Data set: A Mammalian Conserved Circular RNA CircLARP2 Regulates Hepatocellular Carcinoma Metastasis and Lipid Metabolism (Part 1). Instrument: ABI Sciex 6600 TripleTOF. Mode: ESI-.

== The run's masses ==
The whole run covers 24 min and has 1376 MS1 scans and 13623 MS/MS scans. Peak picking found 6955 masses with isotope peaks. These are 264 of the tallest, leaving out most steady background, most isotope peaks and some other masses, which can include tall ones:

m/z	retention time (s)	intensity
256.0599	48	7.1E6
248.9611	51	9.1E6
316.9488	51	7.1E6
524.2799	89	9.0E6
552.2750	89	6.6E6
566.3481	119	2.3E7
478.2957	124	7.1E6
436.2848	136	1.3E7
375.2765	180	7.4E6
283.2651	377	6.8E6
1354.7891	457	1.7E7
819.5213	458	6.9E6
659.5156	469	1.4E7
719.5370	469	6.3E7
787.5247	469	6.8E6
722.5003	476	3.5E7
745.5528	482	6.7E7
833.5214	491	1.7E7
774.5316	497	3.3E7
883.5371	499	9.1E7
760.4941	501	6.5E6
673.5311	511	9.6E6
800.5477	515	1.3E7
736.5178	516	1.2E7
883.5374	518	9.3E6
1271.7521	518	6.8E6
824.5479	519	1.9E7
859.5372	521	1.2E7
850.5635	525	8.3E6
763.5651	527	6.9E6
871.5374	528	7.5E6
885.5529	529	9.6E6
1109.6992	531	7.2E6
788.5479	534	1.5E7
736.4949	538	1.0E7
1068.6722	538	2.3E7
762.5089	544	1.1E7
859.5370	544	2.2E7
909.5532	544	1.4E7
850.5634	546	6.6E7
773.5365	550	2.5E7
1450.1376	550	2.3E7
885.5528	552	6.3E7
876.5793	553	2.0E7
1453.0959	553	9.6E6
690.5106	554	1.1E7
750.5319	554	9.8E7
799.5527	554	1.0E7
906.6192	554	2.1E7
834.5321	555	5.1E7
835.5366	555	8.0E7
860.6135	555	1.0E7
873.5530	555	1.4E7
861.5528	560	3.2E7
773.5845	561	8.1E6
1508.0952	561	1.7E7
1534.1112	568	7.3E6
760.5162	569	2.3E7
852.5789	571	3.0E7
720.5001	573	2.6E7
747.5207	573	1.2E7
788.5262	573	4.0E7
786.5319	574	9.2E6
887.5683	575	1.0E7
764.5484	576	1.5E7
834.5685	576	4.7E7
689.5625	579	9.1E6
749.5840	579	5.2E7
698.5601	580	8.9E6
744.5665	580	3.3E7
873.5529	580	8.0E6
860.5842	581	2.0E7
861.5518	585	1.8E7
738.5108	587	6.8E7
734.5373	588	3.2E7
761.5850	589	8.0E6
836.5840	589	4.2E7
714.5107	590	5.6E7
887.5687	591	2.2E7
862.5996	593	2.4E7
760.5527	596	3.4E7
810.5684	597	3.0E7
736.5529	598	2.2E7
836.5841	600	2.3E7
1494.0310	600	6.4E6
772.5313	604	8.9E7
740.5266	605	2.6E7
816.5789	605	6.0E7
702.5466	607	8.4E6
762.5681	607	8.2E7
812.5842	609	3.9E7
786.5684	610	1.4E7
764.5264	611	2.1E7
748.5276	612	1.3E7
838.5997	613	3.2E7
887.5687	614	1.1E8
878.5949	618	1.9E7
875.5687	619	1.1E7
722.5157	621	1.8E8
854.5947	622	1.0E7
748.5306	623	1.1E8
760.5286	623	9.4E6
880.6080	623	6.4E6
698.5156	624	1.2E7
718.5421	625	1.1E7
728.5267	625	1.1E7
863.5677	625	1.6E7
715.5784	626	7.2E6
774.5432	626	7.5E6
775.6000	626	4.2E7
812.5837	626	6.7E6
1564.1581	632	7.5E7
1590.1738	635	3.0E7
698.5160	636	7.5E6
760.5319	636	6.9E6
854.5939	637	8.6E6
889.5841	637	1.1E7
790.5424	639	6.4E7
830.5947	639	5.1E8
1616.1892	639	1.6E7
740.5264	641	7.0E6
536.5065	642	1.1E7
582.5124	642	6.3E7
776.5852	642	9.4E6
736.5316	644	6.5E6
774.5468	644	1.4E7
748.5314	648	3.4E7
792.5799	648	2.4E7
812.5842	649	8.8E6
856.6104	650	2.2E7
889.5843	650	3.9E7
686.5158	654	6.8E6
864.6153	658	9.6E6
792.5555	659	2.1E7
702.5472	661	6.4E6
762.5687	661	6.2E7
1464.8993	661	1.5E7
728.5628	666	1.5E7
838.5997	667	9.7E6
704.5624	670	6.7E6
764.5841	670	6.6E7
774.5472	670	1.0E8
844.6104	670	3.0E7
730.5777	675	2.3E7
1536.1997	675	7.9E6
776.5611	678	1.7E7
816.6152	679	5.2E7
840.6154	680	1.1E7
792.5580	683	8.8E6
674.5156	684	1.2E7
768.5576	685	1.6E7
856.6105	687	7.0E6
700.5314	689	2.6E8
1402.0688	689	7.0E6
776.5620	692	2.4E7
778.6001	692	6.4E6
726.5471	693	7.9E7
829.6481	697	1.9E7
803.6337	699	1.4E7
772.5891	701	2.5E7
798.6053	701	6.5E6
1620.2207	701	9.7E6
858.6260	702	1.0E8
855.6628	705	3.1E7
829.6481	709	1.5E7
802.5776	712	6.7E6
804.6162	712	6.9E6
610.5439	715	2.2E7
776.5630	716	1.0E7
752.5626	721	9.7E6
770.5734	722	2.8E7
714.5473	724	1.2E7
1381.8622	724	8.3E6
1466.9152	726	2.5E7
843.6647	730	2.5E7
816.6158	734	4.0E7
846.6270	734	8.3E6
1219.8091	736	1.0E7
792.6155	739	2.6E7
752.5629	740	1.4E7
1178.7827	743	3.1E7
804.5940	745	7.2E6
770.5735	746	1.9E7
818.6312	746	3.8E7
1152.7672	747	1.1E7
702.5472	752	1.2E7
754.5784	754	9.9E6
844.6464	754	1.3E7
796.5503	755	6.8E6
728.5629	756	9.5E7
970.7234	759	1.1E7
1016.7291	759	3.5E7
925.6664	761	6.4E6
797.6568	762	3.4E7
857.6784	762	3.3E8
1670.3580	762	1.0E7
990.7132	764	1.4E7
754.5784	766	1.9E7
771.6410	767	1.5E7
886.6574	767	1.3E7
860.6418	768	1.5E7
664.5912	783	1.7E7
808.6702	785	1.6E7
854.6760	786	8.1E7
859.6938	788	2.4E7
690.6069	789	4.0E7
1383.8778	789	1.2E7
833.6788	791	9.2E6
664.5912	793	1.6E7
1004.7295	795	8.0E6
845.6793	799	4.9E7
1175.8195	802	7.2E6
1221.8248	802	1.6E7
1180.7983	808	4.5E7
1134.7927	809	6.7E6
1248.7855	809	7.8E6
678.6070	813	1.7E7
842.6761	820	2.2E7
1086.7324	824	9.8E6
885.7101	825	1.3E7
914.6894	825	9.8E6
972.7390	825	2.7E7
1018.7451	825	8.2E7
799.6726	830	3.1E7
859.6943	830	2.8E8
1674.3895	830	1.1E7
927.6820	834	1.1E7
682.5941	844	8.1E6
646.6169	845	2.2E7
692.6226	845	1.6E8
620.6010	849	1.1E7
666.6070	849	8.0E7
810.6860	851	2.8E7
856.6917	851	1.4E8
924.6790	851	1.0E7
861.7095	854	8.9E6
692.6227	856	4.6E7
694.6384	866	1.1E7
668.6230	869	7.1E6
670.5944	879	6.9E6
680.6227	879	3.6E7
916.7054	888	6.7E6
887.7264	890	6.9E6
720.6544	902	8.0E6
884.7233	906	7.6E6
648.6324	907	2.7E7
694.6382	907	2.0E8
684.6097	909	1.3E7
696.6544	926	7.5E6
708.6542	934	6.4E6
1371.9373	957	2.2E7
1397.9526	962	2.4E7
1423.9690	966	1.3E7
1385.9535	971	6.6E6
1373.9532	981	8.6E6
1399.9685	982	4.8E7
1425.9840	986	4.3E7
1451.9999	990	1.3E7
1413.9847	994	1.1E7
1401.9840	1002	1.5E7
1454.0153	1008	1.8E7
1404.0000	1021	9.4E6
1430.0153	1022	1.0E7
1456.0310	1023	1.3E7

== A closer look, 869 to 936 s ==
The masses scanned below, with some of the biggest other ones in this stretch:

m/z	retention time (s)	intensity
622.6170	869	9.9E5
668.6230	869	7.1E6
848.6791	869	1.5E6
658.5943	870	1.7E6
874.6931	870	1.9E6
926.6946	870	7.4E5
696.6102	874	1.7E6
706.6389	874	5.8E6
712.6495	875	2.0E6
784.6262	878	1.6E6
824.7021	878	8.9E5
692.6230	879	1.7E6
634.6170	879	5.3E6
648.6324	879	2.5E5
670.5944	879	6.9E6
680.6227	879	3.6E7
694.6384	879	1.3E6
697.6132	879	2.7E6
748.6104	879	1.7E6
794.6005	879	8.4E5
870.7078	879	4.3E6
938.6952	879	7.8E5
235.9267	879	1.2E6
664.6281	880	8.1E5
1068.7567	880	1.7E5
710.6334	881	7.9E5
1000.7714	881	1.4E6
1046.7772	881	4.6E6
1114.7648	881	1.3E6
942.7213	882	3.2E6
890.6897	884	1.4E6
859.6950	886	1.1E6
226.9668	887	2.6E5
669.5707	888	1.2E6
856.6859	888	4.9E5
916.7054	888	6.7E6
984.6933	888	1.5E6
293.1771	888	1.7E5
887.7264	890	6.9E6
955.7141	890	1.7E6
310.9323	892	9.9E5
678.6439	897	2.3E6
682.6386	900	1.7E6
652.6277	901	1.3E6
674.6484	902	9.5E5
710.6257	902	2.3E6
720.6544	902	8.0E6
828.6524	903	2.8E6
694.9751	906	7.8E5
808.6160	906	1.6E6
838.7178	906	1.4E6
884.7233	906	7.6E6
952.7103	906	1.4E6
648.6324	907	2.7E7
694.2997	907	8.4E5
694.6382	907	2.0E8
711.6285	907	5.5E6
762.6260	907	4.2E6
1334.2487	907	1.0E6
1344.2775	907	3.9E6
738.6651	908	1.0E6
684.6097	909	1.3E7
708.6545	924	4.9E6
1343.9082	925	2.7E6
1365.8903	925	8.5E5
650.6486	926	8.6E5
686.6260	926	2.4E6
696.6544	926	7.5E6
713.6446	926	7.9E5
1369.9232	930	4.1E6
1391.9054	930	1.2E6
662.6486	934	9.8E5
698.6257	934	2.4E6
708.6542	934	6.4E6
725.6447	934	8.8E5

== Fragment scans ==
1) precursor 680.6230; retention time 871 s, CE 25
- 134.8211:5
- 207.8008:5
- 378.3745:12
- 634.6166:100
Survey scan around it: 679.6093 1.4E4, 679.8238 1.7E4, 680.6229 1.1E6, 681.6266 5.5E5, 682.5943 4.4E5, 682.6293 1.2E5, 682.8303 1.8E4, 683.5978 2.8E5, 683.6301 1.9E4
The ion is C42H82NO5-. Confidence 0.99. Likely class: Sphingolipids.

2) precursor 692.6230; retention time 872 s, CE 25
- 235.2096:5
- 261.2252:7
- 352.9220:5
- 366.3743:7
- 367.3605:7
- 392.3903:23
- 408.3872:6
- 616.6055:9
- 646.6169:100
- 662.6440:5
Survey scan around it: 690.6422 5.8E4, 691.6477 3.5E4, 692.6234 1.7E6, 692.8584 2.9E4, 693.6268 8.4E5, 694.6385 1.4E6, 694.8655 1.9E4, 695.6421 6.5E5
The ion is C43H82NO5-. Confidence 1.00.

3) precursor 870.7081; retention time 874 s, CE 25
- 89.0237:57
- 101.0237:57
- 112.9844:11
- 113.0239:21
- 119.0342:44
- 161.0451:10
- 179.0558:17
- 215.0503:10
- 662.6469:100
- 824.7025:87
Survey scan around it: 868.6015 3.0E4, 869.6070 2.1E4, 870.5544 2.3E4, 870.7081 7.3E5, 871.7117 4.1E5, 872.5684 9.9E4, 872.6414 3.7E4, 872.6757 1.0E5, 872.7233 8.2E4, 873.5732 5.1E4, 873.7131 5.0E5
The ion is C50H96NO10-. Confidence 0.99. Likely class: Sphingolipids.

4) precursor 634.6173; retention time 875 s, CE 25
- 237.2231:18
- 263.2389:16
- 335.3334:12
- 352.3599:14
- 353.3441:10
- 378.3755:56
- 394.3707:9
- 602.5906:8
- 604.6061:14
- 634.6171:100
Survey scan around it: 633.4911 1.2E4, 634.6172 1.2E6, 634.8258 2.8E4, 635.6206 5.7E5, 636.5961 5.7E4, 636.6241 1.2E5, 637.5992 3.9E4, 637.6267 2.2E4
Elutes with scan 1, and together they fit one molecule, C41H81NO3, as [M+HCOO]- there and [M-H]- here. The ion is then C41H80NO3-.

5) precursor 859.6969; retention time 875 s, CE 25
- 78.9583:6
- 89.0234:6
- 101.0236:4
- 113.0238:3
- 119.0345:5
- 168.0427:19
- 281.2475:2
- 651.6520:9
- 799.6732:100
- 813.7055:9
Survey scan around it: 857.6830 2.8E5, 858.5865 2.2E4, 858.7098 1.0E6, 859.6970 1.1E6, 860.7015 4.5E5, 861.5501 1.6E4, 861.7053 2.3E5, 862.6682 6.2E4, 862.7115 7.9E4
Level 3: SM 42:1;O2 | C47H95N2O6P | [M+HCOO]-. Sum composition; the individual chains are not resolved.

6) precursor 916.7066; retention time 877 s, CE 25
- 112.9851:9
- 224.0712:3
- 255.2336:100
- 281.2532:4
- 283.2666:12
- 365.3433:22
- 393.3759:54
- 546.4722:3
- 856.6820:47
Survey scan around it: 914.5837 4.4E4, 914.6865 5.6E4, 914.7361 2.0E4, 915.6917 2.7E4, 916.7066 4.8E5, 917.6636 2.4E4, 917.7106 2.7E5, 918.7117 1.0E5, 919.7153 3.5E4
Level 3: PC 16:0_26:1 | C50H98NO8P | [M+HCOO]-.

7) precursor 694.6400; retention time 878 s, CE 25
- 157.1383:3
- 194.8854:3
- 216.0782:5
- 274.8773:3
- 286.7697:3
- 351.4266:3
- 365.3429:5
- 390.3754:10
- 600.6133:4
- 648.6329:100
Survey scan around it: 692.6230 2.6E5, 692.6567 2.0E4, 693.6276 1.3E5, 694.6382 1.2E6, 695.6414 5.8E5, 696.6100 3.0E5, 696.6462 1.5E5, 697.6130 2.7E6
The ion is C43H84NO5-. Confidence 1.00. Likely class: Sphingolipids.

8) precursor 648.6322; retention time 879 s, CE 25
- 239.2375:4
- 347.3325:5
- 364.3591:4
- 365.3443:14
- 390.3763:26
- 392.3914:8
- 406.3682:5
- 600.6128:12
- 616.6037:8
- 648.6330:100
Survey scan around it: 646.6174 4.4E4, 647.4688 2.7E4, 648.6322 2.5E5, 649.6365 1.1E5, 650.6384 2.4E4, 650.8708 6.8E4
Comes out with scan 7, which has this ion among its fragments, so it may be a piece formed before the scan. Going by this scan only: Ion C42H82NO3-, likely [M-H]- of C42H83NO3; structure open. Confidence 0.95. Likely class: Sphingolipids.

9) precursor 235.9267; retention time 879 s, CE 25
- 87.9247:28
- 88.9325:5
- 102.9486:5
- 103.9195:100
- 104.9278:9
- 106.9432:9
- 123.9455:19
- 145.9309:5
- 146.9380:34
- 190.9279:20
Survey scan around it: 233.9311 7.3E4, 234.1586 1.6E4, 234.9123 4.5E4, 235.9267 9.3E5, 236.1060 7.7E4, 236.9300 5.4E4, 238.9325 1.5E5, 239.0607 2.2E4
Reads as inorganic or metal-containing ion. Confidence 0.80.

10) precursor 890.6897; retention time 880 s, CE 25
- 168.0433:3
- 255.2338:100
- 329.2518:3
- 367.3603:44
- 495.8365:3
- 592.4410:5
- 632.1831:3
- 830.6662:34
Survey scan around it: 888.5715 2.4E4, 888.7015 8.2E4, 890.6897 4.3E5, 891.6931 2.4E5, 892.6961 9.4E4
The fragments point to phosphatidylcholine: PC 16:0_24:0, C48H96NO8P, [M+HCOO]-.

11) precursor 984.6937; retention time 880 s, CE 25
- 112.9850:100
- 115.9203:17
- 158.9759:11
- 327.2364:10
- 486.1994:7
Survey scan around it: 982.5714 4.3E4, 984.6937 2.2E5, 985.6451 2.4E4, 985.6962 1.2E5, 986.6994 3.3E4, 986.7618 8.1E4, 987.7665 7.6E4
Comes out with scan 6, and the two masses fit one molecule, C50H98NO8P, as [M+HCOO]- there and [M+HCOO+HCOONa]- here. So this ion is probably C52H100NNaO12P-.

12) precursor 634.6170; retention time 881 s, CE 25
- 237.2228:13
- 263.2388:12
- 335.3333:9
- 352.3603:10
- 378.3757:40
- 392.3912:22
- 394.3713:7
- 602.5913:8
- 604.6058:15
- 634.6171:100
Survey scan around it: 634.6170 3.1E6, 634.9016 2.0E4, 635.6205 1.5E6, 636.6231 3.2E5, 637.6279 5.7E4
Appears at about the same time as scan 1, and together they fit one molecule, C41H81NO3, as [M+HCOO]- there and [M-H]- here. So this ion is probably C41H80NO3-.

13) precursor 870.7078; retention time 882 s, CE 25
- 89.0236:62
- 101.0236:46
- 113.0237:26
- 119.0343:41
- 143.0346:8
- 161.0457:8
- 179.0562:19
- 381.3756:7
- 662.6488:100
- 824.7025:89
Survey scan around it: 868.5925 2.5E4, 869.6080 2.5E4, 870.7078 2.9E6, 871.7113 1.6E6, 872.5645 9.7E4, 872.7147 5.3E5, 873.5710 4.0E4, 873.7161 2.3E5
The ion is C50H96NO10-. Confidence 0.99.

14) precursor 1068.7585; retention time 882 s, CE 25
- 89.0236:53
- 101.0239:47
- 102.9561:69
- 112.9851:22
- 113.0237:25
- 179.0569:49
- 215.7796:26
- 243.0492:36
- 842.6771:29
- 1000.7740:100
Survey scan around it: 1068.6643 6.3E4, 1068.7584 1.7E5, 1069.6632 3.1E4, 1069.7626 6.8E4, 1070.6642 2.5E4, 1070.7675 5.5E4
Tentative composition C57H107NNaO15-. This ion alone may not settle the call.

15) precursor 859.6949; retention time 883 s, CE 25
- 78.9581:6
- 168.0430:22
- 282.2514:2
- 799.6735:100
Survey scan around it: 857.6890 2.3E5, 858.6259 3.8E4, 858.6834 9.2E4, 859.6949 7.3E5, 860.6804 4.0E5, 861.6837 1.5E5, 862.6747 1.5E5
Level 3: SM 42:1;O2 | C47H95N2O6P | [M+HCOO]-.

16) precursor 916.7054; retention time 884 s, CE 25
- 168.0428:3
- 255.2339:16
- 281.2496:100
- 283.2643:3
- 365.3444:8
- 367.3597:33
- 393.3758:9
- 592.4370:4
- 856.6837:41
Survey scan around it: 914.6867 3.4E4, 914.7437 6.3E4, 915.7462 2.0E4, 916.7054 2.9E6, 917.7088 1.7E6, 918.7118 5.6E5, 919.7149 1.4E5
Lipid: PC 18:1_24:0 (C50H98NO8P, [M+HCOO]-).

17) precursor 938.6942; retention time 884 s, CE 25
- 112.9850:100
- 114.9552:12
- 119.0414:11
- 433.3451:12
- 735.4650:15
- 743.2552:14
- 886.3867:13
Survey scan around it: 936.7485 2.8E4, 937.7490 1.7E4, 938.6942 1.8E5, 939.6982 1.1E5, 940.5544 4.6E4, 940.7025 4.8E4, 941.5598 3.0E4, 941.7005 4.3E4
Appears at about the same time as scan 3, and the two masses fit one molecule, C49H95NO8, as [M+HCOO]- there and [M+HCOO+HCOONa]- here. Without that clue: The ion is C51H95F3NO10-. Confidence 0.96. Likely class: Sphingolipids. This ion alone may not settle the call.

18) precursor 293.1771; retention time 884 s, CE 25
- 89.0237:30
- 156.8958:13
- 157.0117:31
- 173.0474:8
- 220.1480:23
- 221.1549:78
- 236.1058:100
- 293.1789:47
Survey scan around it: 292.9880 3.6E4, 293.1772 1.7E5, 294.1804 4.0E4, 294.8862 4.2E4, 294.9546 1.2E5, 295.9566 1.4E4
Ion C17H25O4-, likely [M-H]- of C17H26O4; structure open. Confidence 0.97.

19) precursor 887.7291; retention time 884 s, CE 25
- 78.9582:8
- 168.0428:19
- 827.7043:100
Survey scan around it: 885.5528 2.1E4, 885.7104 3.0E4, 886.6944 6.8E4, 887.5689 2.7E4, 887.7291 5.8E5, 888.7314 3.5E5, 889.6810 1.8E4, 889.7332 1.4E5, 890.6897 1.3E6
SM 44:1;O2, C49H99N2O6P, [M+HCOO]-; sphingomyelin by its class-specific fragments.

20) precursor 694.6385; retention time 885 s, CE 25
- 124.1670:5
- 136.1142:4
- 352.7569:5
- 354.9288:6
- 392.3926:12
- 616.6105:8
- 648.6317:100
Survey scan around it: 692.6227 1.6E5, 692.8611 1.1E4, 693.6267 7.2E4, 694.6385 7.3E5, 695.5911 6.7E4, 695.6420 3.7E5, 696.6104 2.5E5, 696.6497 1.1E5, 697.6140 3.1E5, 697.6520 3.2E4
Comes out with scan 8, and the two masses fit one molecule, C42H83NO3, as [M-H]- there and [M+HCOO]- here. That would make the ion C43H84NO5-.

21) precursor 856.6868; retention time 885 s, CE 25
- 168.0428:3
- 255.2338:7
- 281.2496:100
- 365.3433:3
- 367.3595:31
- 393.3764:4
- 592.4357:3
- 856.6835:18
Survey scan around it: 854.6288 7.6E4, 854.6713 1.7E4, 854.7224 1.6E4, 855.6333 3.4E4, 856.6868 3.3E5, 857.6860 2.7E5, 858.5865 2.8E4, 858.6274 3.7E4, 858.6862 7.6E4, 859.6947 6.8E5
The ion is C49H95NO8P-. Confidence 0.93. Likely class: Glycerophospholipids.

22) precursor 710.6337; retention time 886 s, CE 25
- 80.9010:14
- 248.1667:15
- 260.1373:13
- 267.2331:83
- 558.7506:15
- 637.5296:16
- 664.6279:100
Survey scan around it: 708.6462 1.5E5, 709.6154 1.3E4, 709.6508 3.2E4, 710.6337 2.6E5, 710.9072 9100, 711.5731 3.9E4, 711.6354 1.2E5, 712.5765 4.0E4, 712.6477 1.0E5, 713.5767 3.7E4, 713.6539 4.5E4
Tentative composition C43H84NO6-. Confidence 0.63.

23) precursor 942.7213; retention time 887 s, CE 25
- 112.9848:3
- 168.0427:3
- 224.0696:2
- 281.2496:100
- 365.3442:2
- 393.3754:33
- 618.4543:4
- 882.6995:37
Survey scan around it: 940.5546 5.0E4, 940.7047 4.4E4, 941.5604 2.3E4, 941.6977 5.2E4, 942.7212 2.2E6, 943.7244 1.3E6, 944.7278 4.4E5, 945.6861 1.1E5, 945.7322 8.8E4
Fragments are those of a phosphatidylcholine. Mass fits PC 18:1_26:1, C52H100NO8P, as [M+HCOO]-.

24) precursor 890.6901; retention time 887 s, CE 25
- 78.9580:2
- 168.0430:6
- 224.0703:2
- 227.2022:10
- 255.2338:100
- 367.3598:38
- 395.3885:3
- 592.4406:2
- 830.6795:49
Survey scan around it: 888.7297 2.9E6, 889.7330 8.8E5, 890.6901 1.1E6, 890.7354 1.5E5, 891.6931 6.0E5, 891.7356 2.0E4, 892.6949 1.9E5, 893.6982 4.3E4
The ion is C49H97NO10P-. Confidence 0.98. Likely class: Glycerophospholipids.

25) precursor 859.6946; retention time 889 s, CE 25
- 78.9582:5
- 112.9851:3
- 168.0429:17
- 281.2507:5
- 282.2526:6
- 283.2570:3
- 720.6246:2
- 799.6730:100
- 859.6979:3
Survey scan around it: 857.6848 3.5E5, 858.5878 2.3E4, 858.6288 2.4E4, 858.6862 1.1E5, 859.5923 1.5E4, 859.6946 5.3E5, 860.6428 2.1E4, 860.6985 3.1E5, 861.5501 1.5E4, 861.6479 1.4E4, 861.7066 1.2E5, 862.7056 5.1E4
Level 3: SM 42:1;O2 | C47H95N2O6P | [M+HCOO]-. Only the total of carbons and double bonds is known.

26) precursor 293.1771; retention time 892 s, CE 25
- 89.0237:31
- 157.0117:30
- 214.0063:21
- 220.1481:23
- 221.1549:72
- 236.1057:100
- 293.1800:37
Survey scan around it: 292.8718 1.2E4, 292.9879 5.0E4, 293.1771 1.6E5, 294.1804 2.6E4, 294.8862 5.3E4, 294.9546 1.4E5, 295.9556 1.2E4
Ion C17H25O4-, likely [M-H]- of C17H26O4; structure open. Confidence 0.97.

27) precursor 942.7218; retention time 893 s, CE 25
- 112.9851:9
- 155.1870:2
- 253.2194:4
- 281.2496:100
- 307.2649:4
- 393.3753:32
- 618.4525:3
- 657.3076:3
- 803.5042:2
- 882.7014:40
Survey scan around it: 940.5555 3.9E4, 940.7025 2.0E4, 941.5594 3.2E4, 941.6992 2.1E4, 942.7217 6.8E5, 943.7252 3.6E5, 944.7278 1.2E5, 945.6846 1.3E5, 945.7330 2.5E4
Fragments are those of a phosphatidylcholine. Mass fits PC 18:1_26:1, C52H100NO8P, as [M+HCOO]-.

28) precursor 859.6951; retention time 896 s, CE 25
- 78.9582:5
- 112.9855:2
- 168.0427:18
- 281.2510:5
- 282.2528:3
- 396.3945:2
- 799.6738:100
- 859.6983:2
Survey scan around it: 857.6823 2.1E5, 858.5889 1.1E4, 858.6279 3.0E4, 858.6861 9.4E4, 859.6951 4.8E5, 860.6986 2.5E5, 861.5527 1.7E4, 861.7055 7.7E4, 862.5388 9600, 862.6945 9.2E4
Level 3: SM 42:1;O2 | C47H95N2O6P | [M+HCOO]-.

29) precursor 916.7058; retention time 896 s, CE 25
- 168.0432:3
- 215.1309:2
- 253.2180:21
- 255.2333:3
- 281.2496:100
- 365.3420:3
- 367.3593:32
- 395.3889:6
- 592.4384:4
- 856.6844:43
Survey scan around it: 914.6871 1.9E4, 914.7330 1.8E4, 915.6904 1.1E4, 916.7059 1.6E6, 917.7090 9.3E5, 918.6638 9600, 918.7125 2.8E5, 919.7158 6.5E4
[M+HCOO]- of PC 18:1_24:0, C50H98NO8P (rule-based lipid annotation).

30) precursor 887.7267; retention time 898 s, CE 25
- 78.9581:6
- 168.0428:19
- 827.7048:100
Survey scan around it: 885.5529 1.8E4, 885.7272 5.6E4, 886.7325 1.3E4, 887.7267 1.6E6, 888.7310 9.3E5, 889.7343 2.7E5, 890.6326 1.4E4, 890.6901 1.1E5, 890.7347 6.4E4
[M+HCOO]- of SM 44:1;O2, C49H99N2O6P. Confidence 0.95.

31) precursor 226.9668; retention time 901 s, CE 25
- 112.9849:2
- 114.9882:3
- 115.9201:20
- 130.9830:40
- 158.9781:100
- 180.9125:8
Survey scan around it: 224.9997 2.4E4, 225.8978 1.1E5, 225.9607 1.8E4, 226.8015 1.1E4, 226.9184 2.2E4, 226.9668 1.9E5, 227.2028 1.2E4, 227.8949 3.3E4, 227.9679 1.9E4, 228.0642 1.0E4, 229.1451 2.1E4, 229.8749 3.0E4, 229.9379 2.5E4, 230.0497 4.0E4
Reads as inorganic or metal-containing ion. Confidence 0.80.

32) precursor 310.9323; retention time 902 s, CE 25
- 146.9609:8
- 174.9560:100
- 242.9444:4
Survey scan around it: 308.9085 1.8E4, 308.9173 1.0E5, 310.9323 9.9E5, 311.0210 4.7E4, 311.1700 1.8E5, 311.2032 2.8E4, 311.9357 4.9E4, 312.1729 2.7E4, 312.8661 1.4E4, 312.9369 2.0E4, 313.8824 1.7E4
Reads as inorganic or metal-containing ion. Confidence 0.80.

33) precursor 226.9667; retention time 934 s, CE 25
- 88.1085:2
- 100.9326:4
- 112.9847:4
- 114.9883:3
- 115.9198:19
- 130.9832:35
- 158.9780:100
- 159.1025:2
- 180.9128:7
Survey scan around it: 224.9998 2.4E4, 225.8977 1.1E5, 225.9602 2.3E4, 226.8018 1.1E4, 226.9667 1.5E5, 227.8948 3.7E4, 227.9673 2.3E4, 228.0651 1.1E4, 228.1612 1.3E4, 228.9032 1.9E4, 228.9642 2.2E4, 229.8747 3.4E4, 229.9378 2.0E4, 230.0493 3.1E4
Reads as inorganic or metal-containing ion. Confidence 0.80.

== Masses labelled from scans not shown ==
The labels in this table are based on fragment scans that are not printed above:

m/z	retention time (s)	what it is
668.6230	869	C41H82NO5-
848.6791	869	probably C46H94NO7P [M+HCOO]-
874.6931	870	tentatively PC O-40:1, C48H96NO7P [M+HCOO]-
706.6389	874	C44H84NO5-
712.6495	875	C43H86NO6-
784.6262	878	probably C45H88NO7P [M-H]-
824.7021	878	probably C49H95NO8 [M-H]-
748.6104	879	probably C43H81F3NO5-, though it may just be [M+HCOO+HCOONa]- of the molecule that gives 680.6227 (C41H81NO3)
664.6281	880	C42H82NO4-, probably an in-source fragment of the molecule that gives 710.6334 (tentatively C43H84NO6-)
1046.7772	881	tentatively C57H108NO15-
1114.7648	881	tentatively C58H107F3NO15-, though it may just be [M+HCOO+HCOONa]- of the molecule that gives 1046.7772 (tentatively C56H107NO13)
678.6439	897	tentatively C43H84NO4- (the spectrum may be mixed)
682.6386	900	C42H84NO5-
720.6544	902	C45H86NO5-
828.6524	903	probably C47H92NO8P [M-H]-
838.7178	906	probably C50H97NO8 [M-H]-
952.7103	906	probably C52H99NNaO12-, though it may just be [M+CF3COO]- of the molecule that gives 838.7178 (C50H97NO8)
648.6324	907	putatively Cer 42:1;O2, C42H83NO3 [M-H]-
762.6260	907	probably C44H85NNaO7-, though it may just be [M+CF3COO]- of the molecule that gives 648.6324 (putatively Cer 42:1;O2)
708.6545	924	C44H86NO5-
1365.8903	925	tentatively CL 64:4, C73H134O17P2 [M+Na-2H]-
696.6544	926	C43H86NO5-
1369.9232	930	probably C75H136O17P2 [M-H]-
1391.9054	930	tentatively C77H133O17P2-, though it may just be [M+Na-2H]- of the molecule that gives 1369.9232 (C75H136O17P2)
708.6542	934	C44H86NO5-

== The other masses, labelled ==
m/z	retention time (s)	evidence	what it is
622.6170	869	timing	probably [M-H]- of the molecule that gives 668.6230 (C40H81NO3)
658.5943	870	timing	probably [M+Cl]- of the molecule that gives 668.6230 (C40H81NO3)
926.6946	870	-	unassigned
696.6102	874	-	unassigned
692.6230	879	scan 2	C43H82NO5-
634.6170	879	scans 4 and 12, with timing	probably [M-H]- of the molecule that gives 680.6227 (C41H81NO3)
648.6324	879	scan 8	probably C42H83NO3 [M-H]-
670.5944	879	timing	probably [M+Cl]- of the molecule that gives 680.6227 (C41H81NO3)
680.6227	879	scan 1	C42H82NO5-, which with 634.6170, 670.5944 and 697.6132 fits [M+HCOO]- of C41H81NO3
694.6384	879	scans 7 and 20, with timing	probably [M+HCOO]- of the molecule that gives 648.6324 (C42H83NO3)
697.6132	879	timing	probably [M+NO3]- of the molecule that gives 680.6227 (C41H81NO3)
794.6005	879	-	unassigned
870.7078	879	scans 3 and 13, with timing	probably [M+HCOO]- of the molecule that gives 824.7021 (C49H95NO8)
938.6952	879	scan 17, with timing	probably [M+CF3COO]- of the molecule that gives 824.7021 (C49H95NO8)
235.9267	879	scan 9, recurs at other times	probably an inorganic or metal-containing ion (perhaps background, or a peak's tail)
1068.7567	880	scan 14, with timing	probably [M-H+HCOONa]- of the molecule that gives 1046.7772 (tentatively C56H107NO13)
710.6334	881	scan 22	tentatively C43H84NO6-
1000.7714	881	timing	probably [M-H]- of the molecule that gives 1046.7772 (tentatively C56H107NO13)
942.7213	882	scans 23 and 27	PC 18:1_26:1, C52H100NO8P [M+HCOO]-
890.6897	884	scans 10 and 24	PC 16:0_24:0, C48H96NO8P [M+HCOO]-
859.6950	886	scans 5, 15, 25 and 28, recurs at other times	SM 42:1;O2, C47H95N2O6P [M+HCOO]- (perhaps background, or a peak's tail)
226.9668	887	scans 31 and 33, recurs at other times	probably an inorganic or metal-containing ion (perhaps background, or a peak's tail)
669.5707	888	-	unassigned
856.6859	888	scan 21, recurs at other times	C49H95NO8P- (perhaps background, or a peak's tail)
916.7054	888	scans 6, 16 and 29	PC 16:0_26:1, C50H98NO8P [M+HCOO]-
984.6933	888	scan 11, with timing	probably [M+HCOO+HCOONa]- of the molecule that gives 916.7054 (PC 16:0_26:1)
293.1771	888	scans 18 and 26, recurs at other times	probably C17H26O4 [M-H]- (perhaps background, or a peak's tail)
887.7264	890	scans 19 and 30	SM 44:1;O2, C49H99N2O6P [M+HCOO]-
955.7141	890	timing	probably [M+HCOO+HCOONa]- of the molecule that gives 887.7264 (SM 44:1;O2)
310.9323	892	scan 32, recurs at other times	probably an inorganic or metal-containing ion (perhaps background, or a peak's tail)
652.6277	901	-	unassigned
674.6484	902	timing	probably [M-H]- of the molecule that gives 720.6544 (C44H85NO3)
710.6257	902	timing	probably [M+Cl]- of the molecule that gives 720.6544 (C44H85NO3)
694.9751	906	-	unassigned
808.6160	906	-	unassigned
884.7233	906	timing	probably [M+HCOO]- of the molecule that gives 838.7178 (C50H97NO8)
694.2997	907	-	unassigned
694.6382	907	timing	probably [M+HCOO]- of the molecule that gives 648.6324 (putatively Cer 42:1;O2)
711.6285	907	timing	probably [M+NO3]- of the molecule that gives 648.6324 (putatively Cer 42:1;O2)
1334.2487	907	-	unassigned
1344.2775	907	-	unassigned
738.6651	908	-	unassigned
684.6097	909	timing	probably [M+Cl]- of the molecule that gives 648.6324 (putatively Cer 42:1;O2)
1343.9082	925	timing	probably [M-H]- of the molecule that gives 1365.8903 (tentatively CL 64:4)
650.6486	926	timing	probably [M-H]- of the molecule that gives 696.6544 (C42H85NO3)
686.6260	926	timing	probably [M+Cl]- of the molecule that gives 696.6544 (C42H85NO3)
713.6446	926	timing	probably [M+NO3]- of the molecule that gives 696.6544 (C42H85NO3)
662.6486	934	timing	probably [M-H]- of the molecule that gives 708.6542 (C43H85NO3)
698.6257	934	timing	probably [M+Cl]- of the molecule that gives 708.6542 (C43H85NO3)
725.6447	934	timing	probably [M+NO3]- of the molecule that gives 708.6542 (C43H85NO3)

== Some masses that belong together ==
- At 869 s, 3 masses probably come from one molecule, C40H81NO3: 668.6230 [M+HCOO]-, 622.6170 [M-H]- and 658.5943 [M+Cl]-.
- At 878 s, 3 masses probably come from one molecule, C49H95NO8: 824.7021 [M-H]-, 870.7078 [M+HCOO]- and 938.6952 [M+CF3COO]-.
- At 879 s, 2 masses probably come from one molecule, C42H83NO3: 648.6324 [M-H]- and 694.6384 [M+HCOO]-.
- At 879 s, 4 masses probably come from one molecule, C41H81NO3: 680.6227 [M+HCOO]-, 634.6170 [M-H]-, 670.5944 [M+Cl]- and 697.6132 [M+NO3]-.
- At 881 s, 3 masses probably come from one molecule, C56H107NO13: 1046.7772 [M+HCOO]-, 1000.7714 [M-H]- and 1068.7567 [M-H+HCOONa]-.
- At 888 s, 2 masses probably come from one molecule, PC 16:0_26:1 (C50H98NO8P): 916.7054 [M+HCOO]- and 984.6933 [M+HCOO+HCOONa]-.
- At 890 s, 2 masses probably come from one molecule, SM 44:1;O2 (C49H99N2O6P): 887.7264 [M+HCOO]- and 955.7141 [M+HCOO+HCOONa]-.
- At 902 s, 3 masses probably come from one molecule, C44H85NO3: 720.6544 [M+HCOO]-, 674.6484 [M-H]- and 710.6257 [M+Cl]-.
- At 906 s, 2 masses probably come from one molecule, C50H97NO8: 838.7178 [M-H]- and 884.7233 [M+HCOO]-.
- At 907 s, 4 masses probably come from one molecule, putatively Cer 42:1;O2 (C42H83NO3): 648.6324 [M-H]-, 694.6382 [M+HCOO]-, 684.6097 [M+Cl]- and 711.6285 [M+NO3]-.
- At 925 s, 2 masses probably come from one molecule, tentatively CL 64:4 (C73H134O17P2): 1365.8903 [M+Na-2H]- and 1343.9082 [M-H]-.
- At 926 s, 4 masses probably come from one molecule, C42H85NO3: 696.6544 [M+HCOO]-, 650.6486 [M-H]-, 686.6260 [M+Cl]- and 713.6446 [M+NO3]-.
- At 934 s, 4 masses probably come from one molecule, C43H85NO3: 708.6542 [M+HCOO]-, 662.6486 [M-H]-, 698.6257 [M+Cl]- and 725.6447 [M+NO3]-.